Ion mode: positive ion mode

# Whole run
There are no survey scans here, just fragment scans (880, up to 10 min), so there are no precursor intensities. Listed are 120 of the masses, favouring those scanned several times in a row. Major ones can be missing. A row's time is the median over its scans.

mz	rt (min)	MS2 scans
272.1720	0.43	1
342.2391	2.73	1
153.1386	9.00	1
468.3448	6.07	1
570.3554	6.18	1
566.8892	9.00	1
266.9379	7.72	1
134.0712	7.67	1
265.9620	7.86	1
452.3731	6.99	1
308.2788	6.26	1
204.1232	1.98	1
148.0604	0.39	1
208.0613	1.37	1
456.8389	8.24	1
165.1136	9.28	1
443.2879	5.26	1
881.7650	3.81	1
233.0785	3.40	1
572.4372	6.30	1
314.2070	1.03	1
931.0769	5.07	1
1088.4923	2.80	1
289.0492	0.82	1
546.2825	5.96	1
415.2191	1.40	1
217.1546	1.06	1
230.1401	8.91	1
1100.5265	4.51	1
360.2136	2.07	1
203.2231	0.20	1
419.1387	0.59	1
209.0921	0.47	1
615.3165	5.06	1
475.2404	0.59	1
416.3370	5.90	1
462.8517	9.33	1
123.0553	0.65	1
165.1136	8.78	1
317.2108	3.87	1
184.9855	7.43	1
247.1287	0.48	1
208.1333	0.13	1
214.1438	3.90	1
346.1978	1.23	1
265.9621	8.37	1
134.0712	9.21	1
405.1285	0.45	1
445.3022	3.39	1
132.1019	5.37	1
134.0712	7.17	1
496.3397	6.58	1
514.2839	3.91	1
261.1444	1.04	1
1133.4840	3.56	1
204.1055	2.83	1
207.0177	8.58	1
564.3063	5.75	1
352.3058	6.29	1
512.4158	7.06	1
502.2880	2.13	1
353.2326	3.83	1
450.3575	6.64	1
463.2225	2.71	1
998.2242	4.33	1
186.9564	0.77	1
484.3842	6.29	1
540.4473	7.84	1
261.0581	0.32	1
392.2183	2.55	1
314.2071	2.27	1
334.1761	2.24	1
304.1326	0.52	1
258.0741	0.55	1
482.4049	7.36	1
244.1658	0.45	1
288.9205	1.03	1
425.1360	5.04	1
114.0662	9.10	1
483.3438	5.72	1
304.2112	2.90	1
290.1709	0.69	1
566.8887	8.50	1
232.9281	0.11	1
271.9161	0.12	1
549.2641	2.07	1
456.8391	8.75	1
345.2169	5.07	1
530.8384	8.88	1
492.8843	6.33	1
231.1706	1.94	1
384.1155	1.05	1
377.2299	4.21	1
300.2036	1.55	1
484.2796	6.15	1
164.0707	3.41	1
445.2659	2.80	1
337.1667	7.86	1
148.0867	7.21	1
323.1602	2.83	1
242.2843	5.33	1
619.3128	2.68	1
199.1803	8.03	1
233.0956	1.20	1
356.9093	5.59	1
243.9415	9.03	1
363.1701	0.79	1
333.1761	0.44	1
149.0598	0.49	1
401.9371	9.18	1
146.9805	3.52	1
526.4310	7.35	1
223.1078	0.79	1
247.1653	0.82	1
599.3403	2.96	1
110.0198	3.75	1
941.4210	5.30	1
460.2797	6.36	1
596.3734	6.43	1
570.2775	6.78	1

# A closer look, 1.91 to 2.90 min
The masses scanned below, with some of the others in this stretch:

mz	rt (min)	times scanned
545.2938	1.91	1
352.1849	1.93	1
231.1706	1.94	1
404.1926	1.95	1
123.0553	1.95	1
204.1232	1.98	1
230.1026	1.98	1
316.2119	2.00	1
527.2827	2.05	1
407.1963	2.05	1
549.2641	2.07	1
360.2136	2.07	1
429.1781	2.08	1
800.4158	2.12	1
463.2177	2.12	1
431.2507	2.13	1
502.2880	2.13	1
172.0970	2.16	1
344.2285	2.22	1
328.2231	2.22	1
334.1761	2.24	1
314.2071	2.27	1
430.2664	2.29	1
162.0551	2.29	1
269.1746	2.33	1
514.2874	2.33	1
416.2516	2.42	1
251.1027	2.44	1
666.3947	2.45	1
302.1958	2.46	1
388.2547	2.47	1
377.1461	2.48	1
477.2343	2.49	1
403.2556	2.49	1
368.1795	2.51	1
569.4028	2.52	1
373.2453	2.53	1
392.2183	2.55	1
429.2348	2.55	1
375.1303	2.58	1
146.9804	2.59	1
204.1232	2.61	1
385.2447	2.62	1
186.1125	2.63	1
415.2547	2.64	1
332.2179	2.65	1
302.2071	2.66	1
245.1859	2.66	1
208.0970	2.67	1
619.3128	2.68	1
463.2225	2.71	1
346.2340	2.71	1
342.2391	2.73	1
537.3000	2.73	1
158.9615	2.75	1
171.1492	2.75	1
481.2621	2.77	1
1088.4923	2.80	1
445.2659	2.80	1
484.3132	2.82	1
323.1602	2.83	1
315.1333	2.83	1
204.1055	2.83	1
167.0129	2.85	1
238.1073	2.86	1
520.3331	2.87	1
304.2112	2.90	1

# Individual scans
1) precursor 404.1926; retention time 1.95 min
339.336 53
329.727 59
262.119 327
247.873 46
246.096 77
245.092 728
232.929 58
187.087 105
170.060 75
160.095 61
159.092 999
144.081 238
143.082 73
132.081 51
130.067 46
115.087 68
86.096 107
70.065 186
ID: C19H26N5O5+; most likely C19H25N5O5 as [M+H]+. No structure assigned. Class: Polypeptides.
Peak assignments:
- 262.119 C13H16N3O3+
- 245.092 C13H13N2O3+
- 187.087 C11H11N2O+
- 170.060 C11H8NO+
- 159.092 C10H11N2+
- 144.081 C10H10N+
- 143.082 C6H11N2O2+
- 132.081 C9H10N+
- 115.087 C5H11N2O+
- 86.096 C5H12N+
- 70.065 C4H8N+
Structure candidates for C19H25N5O5 [M+H]+, most likely first:
- CC(N)C(=O)NC(C)C(=O)NC(Cc1c[nH]c2ccccc12)C(=O)NCC(=O)O (in silico) 22%
- not listed 78%

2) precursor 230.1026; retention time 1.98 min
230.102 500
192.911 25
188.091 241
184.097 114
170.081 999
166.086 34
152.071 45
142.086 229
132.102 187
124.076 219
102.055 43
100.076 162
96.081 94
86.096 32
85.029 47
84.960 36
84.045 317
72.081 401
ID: Tentative composition C10H16NO5+.
Peak assignments:
- 230.102 C10H16NO5+ (precursor)
- 188.091 C8H14NO4+
- 184.097 C9H14NO3+
- 170.081 C8H12NO3+
- 152.071 C8H10NO2+
- 142.086 C7H12NO2+
- 132.102 C6H14NO2+
- 124.076 C7H10NO+
- 102.055 C4H8NO2+
- 100.076 C5H10NO+
- 96.081 C6H10N+
- 85.029 C4H5O2+
- 84.045 C4H6NO+
- 72.081 C4H10N+

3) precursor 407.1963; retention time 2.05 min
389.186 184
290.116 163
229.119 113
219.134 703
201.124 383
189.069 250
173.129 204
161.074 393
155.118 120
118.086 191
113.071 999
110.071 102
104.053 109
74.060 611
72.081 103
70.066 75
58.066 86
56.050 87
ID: C16H31N4O6S+; most likely C16H30N4O6S as [M+H]+. No structure assigned.
Peak assignments:
- 389.186 C16H29N4O5S+
- 290.116 C11H20N3O4S+
- 229.119 C10H17N2O4+
- 219.134 C9H19N2O4+
- 201.124 C9H17N2O3+
- 173.129 C8H17N2O2+
- 161.074 C6H13N2OS+
- 155.118 C8H15N2O+
- 118.086 C5H12NO2+
- 113.071 C5H9N2O+
- 110.071 C5H8N3+
- 104.053 C4H10NS+
- 74.060 C3H8NO+
- 72.081 C4H10N+
- 70.066 C4H8N+
- 58.066 C3H8N+
- 56.050 C3H6N+
Structure candidates for C16H30N4O6S [M+H]+, most likely first:
- CSCCC(NC(=O)CN)C(=O)NC(C(=O)NC(C(=O)O)C(C)C)C(C)O (in silico) 20%
- not listed 80%

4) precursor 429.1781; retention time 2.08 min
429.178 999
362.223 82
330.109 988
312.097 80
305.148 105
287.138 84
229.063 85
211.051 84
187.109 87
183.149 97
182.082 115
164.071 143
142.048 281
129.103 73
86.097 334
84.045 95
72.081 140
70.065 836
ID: Appears at about the same time as scan 3, and the two masses fit one molecule, C16H30N4O6S, as [M+H]+ there and [M+Na]+ here. So this ion is probably C16H30N4NaO6S+.
Peak assignments:
- 429.178 C16H30N4NaO6S+ (precursor)
- 330.109 C11H21N3NaO5S+
- 305.148 C14H22N2NaO4+
- 287.138 C8H23N4O5S+
- 187.109 C11H16NaO+
- 183.149 C10H19N2O+
- 182.082 C9H12NO3+
- 164.071 C9H10NO2+
- 142.048 C4H9NNaO3+
- 129.103 C6H13N2O+
- 86.097 C5H12N+
- 84.045 C4H6NO+
- 72.081 C4H10N+
- 70.065 C4H8N+

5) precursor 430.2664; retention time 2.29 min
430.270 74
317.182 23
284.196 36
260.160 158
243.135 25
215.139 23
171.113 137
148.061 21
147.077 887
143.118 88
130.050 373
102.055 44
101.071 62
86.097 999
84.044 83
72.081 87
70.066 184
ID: C19H36N5O6+; most likely C19H35N5O6 as [M+H]+. No structure assigned.
Peak assignments:
- 430.270 C19H36N5O6+ (precursor)
- 260.160 C11H22N3O4+
- 171.113 C8H15N2O2+
- 147.077 C5H11N2O3+
- 143.118 C7H15N2O+
- 130.050 C5H8NO3+
- 102.055 C4H8NO2+
- 101.071 C4H9N2O+
- 86.097 C5H12N+
- 84.044 C4H6NO+
- 72.081 C4H10N+
- 70.066 C4H8N+

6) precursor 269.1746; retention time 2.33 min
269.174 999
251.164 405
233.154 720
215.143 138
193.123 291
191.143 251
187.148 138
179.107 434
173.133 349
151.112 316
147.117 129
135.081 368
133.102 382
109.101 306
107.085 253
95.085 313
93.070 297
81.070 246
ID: Precursor ion composition C15H25O4+; no structure assigned.
Peak assignments:
- 269.174 C15H25O4+ (precursor)
- 251.164 C15H23O3+
- 233.154 C15H21O2+
- 215.143 C15H19O+
- 193.123 C12H17O2+
- 191.143 C13H19O+
- 187.148 C14H19+
- 179.107 C11H15O2+
- 173.133 C13H17+
- 151.112 C10H15O+
- 147.117 C11H15+
- 135.081 C9H11O+
- 133.102 C10H13+
- 109.101 C8H13+
- 107.085 C8H11+
- 95.085 C7H11+
- 93.070 C7H9+
- 81.070 C6H9+

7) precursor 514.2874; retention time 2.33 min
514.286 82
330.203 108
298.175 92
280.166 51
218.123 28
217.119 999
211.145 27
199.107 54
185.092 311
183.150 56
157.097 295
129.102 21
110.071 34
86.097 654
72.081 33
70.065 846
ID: C23H40N5O8+; most likely C23H39N5O8 as [M+H]+. No structure assigned. Class: Polypeptides.
Peak assignments:
- 514.286 C23H40N5O8+ (precursor)
- 330.203 C15H28N3O5+
- 298.175 C14H24N3O4+
- 280.166 C14H22N3O3+
- 217.119 C9H17N2O4+
- 199.107 C9H15N2O3+
- 185.092 C8H13N2O3+
- 183.150 C10H19N2O+
- 157.097 C7H13N2O2+
- 86.097 C5H12N+
- 70.065 C4H8N+

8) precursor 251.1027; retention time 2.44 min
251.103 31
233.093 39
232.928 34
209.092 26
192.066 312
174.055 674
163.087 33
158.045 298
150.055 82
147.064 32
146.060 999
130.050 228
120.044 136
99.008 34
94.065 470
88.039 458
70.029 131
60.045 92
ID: Level 2: C12H14N2O4 | [M+H]+ | CC(=O)NC(CC(=O)c1ccccc1N)C(=O)O.
Peak assignments:
- 251.103 C12H15N2O4+ (precursor)
- 233.093 C12H13N2O3+
- 209.092 C10H13N2O3+
- 192.066 C10H10NO3+ (piece *C(CC(=O)c1ccccc1N)C(=O)O)
- 174.055 C10H8NO2+
- 163.087 C9H11N2O+
- 158.045 C6H8NO4+ (piece *C(=O)CC(NC(C)=O)C(=O)O)
- 150.055 C8H8NO2+
- 146.060 C9H8NO+
- 130.050 C5H8NO3+ (piece *CC(NC(C)=O)C(=O)O)
- 120.044 C7H6NO+ (piece *C(=O)c1ccccc1N)
- 99.008 C4H3O3+
- 94.065 C6H8N+ (piece *c1ccccc1N)
- 88.039 C3H6NO2+
- 70.029 C3H4NO+
- 60.045 C2H6NO+

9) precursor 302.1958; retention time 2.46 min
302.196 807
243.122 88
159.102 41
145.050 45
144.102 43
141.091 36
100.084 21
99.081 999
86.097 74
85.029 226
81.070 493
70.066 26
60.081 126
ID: C15H28NO5+; most likely C15H27NO5 as [M+H]+. No structure assigned.
Peak assignments:
- 302.196 C15H28NO5+ (precursor)
- 243.122 C12H19O5+
- 159.102 C8H15O3+
- 145.050 C6H9O4+
- 144.102 C7H14NO2+
- 99.081 C6H11O+
- 86.097 C5H12N+
- 85.029 C4H5O2+
- 81.070 C6H9+
- 60.081 C3H10N+
Structure candidates for C15H27NO5 [M+H]+, most likely first:
- CC1CCCC(CC(=O)OC(CC(=O)[O-])C[N+](C)(C)C)O1 (in silico) 12%
- CCC1CCC(CC(=O)OC(CC(=O)[O-])C[N+](C)(C)C)O1 (in silico) 3%
- not listed 85%

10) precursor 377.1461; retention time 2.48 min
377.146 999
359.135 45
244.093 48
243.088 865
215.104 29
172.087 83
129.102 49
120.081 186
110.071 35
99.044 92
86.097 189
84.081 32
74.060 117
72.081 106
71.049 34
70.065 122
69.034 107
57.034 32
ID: C17H20N4O6, [M+H]+: Riboflavin or an isomer (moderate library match). Cc1cc2nc3c(O)nc(=O)nc-3n(CC(O)C(O)C(O)CO)c2cc1C. Belongs to Pteridines and derivatives.
Peak assignments:
- 377.146 C17H21N4O6+ (precursor)
- 359.135 C17H19N4O5+
- 243.088 C12H11N4O2+
- 172.087 C10H10N3+
- 99.044 C5H7O2+
- 71.049 C4H7O+
- 69.034 C4H5O+
- 57.034 C3H5O+

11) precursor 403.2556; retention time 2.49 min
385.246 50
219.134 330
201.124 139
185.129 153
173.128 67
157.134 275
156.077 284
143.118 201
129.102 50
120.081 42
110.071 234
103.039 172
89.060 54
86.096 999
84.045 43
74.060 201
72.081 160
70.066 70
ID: C18H35N4O6+; most likely C18H34N4O6 as [M+H]+. No structure assigned.
Peak assignments:
- 385.246 C18H33N4O5+
- 219.134 C9H19N2O4+
- 201.124 C9H17N2O3+
- 185.129 C9H17N2O2+
- 173.128 C8H17N2O2+
- 157.134 C8H17N2O+
- 156.077 C6H10N3O2+
- 143.118 C7H15N2O+
- 129.102 C6H13N2O+
- 120.081 C8H10N+
- 110.071 C5H8N3+
- 103.039 C4H7O3+
- 89.060 C4H9O2+
- 86.096 C5H12N+
- 84.045 C4H6NO+
- 74.060 C3H8NO+
- 72.081 C4H10N+
- 70.066 C4H8N+

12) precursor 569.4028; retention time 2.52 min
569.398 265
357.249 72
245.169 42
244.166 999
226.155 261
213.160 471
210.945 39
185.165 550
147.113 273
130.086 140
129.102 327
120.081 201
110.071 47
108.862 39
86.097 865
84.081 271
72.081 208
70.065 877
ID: C28H53N6O6+; most likely C28H52N6O6 as [M+H]+. No structure assigned.
Peak assignments:
- 569.398 C28H53N6O6+ (precursor)
- 357.249 C17H33N4O4+
- 244.166 C11H22N3O3+
- 226.155 C11H20N3O2+
- 213.160 C11H21N2O2+
- 185.165 C10H21N2O+
- 147.113 C6H15N2O2+
- 130.086 C6H12NO2+
- 129.102 C6H13N2O+
- 120.081 C8H10N+
- 110.071 C5H8N3+
- 86.097 C5H12N+
- 84.081 C5H10N+
- 72.081 C4H10N+
- 70.065 C4H8N+

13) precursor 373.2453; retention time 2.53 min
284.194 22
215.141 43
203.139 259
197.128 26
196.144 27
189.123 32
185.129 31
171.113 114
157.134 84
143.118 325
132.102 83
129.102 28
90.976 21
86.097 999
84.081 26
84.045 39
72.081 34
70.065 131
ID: C17H33N4O5+; most likely C17H32N4O5 as [M+H]+. No structure assigned.
Peak assignments:
- 203.139 C9H19N2O3+
- 171.113 C8H15N2O2+
- 157.134 C8H17N2O+
- 143.118 C7H15N2O+
- 132.102 C6H14NO2+
- 86.097 C5H12N+
- 70.065 C4H8N+
Structure candidates for C17H32N4O5 [M+H]+, most likely first:
- CCC(C)C(NC(=O)CN)C(=O)NC(CC(C)C)C(=O)NC(C)C(=O)O 7%
- CCC(C)C(NC(=O)C(C)NC(=O)C(NC(=O)CN)C(C)CC)C(=O)O (in silico) 5%
- not listed 88%

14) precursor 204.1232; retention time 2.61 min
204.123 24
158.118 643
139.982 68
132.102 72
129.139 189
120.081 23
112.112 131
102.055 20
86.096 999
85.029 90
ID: Composition C9H18NO4+; not identified further. Class: Carboxylic acids and derivatives.
Peak assignments:
- 204.123 C9H18NO4+ (precursor)
- 158.118 C8H16NO2+
- 132.102 C6H14NO2+
- 112.112 C7H14N+
- 86.096 C5H12N+
- 85.029 C4H5O2+

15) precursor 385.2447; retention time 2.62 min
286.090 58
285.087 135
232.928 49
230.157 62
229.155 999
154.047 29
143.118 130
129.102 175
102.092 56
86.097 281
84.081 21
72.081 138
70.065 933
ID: C18H33N4O5+; most likely C18H32N4O5 as [M+H]+. No structure assigned. Class: Polypeptides.
Peak assignments:
- 229.155 C11H21N2O3+
- 143.118 C7H15N2O+
- 129.102 C6H13N2O+
- 102.092 C5H12NO+
- 86.097 C5H12N+
- 72.081 C4H10N+
- 70.065 C4H8N+
Structure candidates for C18H32N4O5 [M+H]+, most likely first:
- CC(C)CC(NC(=O)C1CCCN1C(=O)CNC(=O)C(N)C(C)C)C(=O)O (in silico) 4%
- CCC(C)C(NC(=O)C1CCCN1C(=O)CNC(=O)C(N)C(C)C)C(=O)O (in silico) 4%
- CCC(C)C(NC(=O)C1CCCN1C(=O)C(NC(=O)CN)C(C)C)C(=O)O (in silico) 3%
- not listed 89%

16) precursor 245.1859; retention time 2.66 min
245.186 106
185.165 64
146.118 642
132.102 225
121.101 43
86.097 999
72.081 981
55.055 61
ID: C12H25N2O3+; most likely C12H24N2O3 as [M+H]+. No structure assigned.
Peak assignments:
- 245.186 C12H25N2O3+ (precursor)
- 185.165 C10H21N2O+
- 146.118 C7H16NO2+
- 132.102 C6H14NO2+
- 121.101 C9H13+
- 86.097 C5H12N+
- 72.081 C4H10N+
- 55.055 C4H7+

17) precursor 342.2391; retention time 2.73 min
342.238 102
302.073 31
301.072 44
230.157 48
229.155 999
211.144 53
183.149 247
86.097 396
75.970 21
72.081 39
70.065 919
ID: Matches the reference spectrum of diprotin A. Formula C17H31N3O4, ion [M+H]+, structure CCC(C)C(N)C(=O)N1CCCC1C(=O)NC(C(=O)O)C(C)CC. Regioisomers cannot be ruled out by MS2. Belongs to Organic acids and derivatives > Carboxylic acids and derivatives.
Peak assignments:
- 342.238 C17H32N3O4+ (precursor)
- 229.155 C11H21N2O3+
- 211.144 C11H19N2O2+
- 183.149 C10H19N2O+
- 86.097 C5H12N+
- 72.081 C4H10N+
- 70.065 C4H8N+

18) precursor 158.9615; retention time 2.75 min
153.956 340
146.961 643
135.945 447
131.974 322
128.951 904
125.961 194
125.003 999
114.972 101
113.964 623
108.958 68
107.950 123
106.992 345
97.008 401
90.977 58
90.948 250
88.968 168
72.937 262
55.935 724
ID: Likely salt cluster ion.

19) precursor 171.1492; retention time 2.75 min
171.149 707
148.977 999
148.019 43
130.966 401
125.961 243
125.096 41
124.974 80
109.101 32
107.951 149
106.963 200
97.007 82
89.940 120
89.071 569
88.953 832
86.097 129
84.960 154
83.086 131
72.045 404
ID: C9H19N2O+; most likely C9H18N2O as [M+H]+. No structure assigned. Much of the strong signal is not assigned to this ion.

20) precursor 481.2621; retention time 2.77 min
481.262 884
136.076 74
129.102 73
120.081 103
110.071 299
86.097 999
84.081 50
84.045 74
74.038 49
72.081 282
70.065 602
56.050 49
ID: C21H38N4NaO7+; most likely C21H38N4O7 as [M+Na]+. No structure assigned. This ion alone may not settle the call.
Peak assignments:
- 481.262 C21H38N4NaO7+ (precursor)
- 136.076 C8H10NO+
- 129.102 C6H13N2O+
- 120.081 C8H10N+
- 110.071 C5H8N3+
- 86.097 C5H12N+
- 84.081 C5H10N+
- 84.045 C4H6NO+
- 72.081 C4H10N+
- 70.065 C4H8N+
- 56.050 C3H6N+

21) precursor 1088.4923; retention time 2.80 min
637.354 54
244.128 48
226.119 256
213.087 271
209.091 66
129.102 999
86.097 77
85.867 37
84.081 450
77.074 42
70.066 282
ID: By mass alone: 129.102 C6H13N2O+, 86.097 C5H12N+, 84.081 C5H10N+, 70.066 C4H8N+.

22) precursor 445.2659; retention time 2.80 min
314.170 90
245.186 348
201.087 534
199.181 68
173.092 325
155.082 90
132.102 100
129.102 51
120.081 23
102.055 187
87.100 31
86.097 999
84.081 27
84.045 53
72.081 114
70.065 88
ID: C20H37N4O7+; most likely C20H36N4O7 as [M+H]+. No structure assigned. Class: Polypeptides.
Peak assignments:
- 245.186 C12H25N2O3+
- 201.087 C8H13N2O4+
- 199.181 C11H23N2O+
- 173.092 C7H13N2O3+
- 155.082 C7H11N2O2+
- 132.102 C6H14NO2+
- 129.102 C6H13N2O+
- 102.055 C4H8NO2+
- 86.097 C5H12N+
- 84.045 C4H6NO+
- 72.081 C4H10N+
- 70.065 C4H8N+

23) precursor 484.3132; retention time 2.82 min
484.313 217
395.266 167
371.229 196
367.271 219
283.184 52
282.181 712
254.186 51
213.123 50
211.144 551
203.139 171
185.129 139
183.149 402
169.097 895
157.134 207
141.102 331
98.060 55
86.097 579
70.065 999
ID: C23H42N5O6+; most likely C23H41N5O6 as [M+H]+. No structure assigned. Class: Polypeptides.
Peak assignments:
- 484.313 C23H42N5O6+ (precursor)
- 395.266 C20H35N4O4+
- 371.229 C17H31N4O5+
- 367.271 C19H35N4O3+
- 282.181 C14H24N3O3+
- 254.186 C13H24N3O2+
- 213.123 C10H17N2O3+
- 211.144 C11H19N2O2+
- 203.139 C9H19N2O3+
- 185.129 C9H17N2O2+
- 183.149 C10H19N2O+
- 169.097 C8H13N2O2+
- 157.134 C8H17N2O+
- 141.102 C7H13N2O+
- 98.060 C5H8NO+
- 86.097 C5H12N+
- 70.065 C4H8N+
Structure candidates for C23H41N5O6 [M+H]+, most likely first:
- CCC(C)C(N)C(=O)N1CCCC1C(=O)NC(C)C(=O)NC(C(=O)NC(C)C(=O)O)C(C)CC (in silico) 9%
- CCC(C)C(NC(=O)C(C)NC(=O)C1CCCN1C(=O)C(N)CC(C)C)C(=O)NC(C)C(=O)O (in silico) 3%
- not listed 88%

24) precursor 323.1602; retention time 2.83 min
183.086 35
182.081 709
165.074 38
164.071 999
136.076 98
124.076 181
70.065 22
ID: Tentative composition C16H23N2O5+.
Peak assignments:
- 182.081 C9H12NO3+
- 164.071 C9H10NO2+
- 136.076 C8H10NO+
- 124.076 C7H10NO+

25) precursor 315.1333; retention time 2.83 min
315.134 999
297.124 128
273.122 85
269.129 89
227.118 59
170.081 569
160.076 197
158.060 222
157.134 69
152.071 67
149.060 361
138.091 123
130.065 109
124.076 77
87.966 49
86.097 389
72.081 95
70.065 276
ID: Tentative composition C17H19N2O4+.
Peak assignments:
- 315.134 C17H19N2O4+ (precursor)
- 297.124 C17H17N2O3+
- 269.129 C16H17N2O2+
- 227.118 C14H15N2O+
- 170.081 C8H12NO3+
- 160.076 C10H10NO+
- 158.060 C10H8NO+
- 152.071 C8H10NO2+
- 149.060 C9H9O2+
- 138.091 C8H12NO+
- 130.065 C9H8N+
- 124.076 C7H10NO+
- 86.097 C5H12N+
- 72.081 C4H10N+
- 70.065 C4H8N+

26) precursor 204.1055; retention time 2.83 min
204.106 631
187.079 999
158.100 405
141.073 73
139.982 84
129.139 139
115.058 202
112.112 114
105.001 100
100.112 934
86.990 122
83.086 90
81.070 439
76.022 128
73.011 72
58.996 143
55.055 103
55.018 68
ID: C9H18NO2S+; most likely C9H17NO2S as [M+H]+. No structure assigned. Class: Carboxylic acids and derivatives.
Peak assignments:
- 204.106 C9H18NO2S+ (precursor)
- 187.079 C9H15O2S+
- 158.100 C8H16NS+
- 141.073 C8H13S+
- 115.058 C6H11S+
- 112.112 C7H14N+
- 105.001 C3H5O2S+
- 100.112 C6H14N+
- 86.990 C3H3OS+
- 83.086 C6H11+
- 81.070 C6H9+
- 76.022 C2H6NS+
- 73.011 C3H5S+
- 58.996 C2H3S+
- 55.055 C4H7+
- 55.018 C3H3O+
Structure candidates for C9H17NO2S [M+H]+, most likely first:
- 2-pentyl-1,3-thiazolidine-4-carboxylic acid, CCCCCC1NC(C(=O)O)CS1 27%
- 2-pentan-2-yl-1,3-thiazolidine-4-carboxylic acid, CCCC(C)C1NC(C(=O)O)CS1 12%
- CC(C)CCC1NC(C(=O)O)CS1 (in silico) 4%
- CCC(C)CC1NC(C(=O)O)CS1 (in silico) 3%
- not listed 54%

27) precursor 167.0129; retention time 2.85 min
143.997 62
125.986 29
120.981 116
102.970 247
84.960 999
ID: Likely inorganic or metal-containing ion.

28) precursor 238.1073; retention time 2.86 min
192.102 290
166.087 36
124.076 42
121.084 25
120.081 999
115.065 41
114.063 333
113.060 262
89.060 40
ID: Tentatively N-lactoyl-phenylalanine, CC(O)C(=O)NC(Cc1ccccc1)C(=O)O (C12H15NO4, [M+H]+).
Peak assignments:
- 192.102 C11H14NO2+
- 124.076 C7H10NO+
- 120.081 C8H10N+
- 113.060 C6H9O2+
- 89.060 C4H9O2+
Structure candidates for C12H15NO4 [M+H]+, most likely first:
- N-lactoyl-phenylalanine, CC(O)C(=O)NC(Cc1ccccc1)C(=O)O 67%
- not listed 33%

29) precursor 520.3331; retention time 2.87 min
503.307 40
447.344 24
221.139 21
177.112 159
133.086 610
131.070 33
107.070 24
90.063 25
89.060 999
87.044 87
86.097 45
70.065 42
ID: Neutral formula C22H46O12 ([M+NH4]+); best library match undecaethylene glycol, SMILES OCCOCCOCCOCCOCCOCCOCCOCCOCCOCCOCCO.
Peak assignments:
- 503.307 C22H47O12+
- 221.139 C10H21O5+ (piece *CCOCCOCCOCCOCCO)
- 177.112 C8H17O4+ (piece *CCOCCOCCOCCO)
- 133.086 C6H13O3+ (piece *CCOCCOCCO)
- 131.070 C6H11O3+
- 89.060 C4H9O2+ (piece *CCOCCO)
- 87.044 C4H7O2+

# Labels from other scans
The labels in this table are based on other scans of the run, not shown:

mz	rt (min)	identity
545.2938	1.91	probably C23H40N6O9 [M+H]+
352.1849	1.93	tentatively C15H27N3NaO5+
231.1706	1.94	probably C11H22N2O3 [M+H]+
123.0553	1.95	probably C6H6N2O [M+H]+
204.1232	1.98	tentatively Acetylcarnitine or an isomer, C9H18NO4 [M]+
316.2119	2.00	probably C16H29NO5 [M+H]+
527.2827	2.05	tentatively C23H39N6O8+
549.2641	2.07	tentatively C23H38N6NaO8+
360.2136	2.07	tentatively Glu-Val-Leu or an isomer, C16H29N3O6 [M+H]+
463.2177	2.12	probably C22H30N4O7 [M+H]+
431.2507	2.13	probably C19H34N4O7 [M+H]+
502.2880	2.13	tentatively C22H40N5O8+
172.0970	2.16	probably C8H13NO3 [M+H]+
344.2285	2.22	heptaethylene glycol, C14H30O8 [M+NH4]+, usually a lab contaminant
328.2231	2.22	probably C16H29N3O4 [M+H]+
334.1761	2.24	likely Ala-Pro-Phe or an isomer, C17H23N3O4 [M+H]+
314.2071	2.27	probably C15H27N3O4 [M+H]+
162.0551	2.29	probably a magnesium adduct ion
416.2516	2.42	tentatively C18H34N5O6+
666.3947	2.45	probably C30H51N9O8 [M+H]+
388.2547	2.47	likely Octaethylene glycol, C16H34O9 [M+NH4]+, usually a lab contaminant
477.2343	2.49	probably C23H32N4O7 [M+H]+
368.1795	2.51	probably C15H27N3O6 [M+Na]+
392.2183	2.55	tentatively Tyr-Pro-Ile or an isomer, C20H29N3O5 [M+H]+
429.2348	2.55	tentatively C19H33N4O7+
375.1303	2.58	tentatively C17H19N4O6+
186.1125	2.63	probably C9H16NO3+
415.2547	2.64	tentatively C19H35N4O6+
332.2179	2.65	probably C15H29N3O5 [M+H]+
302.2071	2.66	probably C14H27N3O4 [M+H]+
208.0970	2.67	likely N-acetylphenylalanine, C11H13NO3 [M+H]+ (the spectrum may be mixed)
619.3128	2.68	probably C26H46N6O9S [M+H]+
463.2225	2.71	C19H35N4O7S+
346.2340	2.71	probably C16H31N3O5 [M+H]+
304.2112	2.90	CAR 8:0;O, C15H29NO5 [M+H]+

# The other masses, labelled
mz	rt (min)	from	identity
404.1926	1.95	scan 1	probably C19H25N5O5 [M+H]+
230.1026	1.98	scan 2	tentatively C10H16NO5+
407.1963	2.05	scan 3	probably C16H30N4O6S [M+H]+
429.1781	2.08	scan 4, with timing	probably [M+Na]+ of the molecule that gives 407.1963 (C16H30N4O6S)
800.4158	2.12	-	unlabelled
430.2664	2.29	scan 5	probably C19H35N5O6 [M+H]+
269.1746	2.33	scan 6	C15H25O4+
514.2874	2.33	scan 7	probably C23H39N5O8 [M+H]+
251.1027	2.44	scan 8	putatively CC(=O)NC(CC(=O)c1ccccc1N)C(=O)O, C12H14N2O4 [M+H]+
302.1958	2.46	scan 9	probably C15H27NO5 [M+H]+
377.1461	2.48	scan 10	tentatively Riboflavin or an isomer, C17H20N4O6 [M+H]+
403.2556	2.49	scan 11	probably C18H34N4O6 [M+H]+
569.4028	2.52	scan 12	probably C28H52N6O6 [M+H]+
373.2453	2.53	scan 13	probably C17H32N4O5 [M+H]+
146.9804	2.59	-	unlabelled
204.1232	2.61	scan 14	C9H18NO4+
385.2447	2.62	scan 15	probably C18H32N4O5 [M+H]+
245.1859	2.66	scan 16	probably C12H24N2O3 [M+H]+
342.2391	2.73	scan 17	putatively diprotin A or an isomer, C17H31N3O4 [M+H]+
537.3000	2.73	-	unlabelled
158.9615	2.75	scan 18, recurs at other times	probably a salt cluster ion (perhaps background, or a peak's tail)
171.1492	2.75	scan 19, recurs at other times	probably C9H18N2O [M+H]+ (the spectrum may be mixed) (perhaps background, or a peak's tail)
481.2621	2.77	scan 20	probably C21H38N4O7 [M+Na]+
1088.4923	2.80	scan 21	unlabelled
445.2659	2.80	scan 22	probably C20H36N4O7 [M+H]+
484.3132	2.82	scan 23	probably C23H41N5O6 [M+H]+
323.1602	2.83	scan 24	tentatively C16H23N2O5+
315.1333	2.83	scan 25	tentatively C17H19N2O4+
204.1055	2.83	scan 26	probably C9H17NO2S [M+H]+
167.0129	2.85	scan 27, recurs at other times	probably an inorganic or metal-containing ion (perhaps background, or a peak's tail)
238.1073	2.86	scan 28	tentatively N-lactoyl-phenylalanine, C12H15NO4 [M+H]+
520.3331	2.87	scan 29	putatively undecaethylene glycol, C22H46O12 [M+NH4]+, usually a lab contaminant

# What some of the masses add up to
- At 2.05 min, 2 masses probably come from one molecule, C16H30N4O6S: 407.1963 [M+H]+ and 429.1781 [M+Na]+.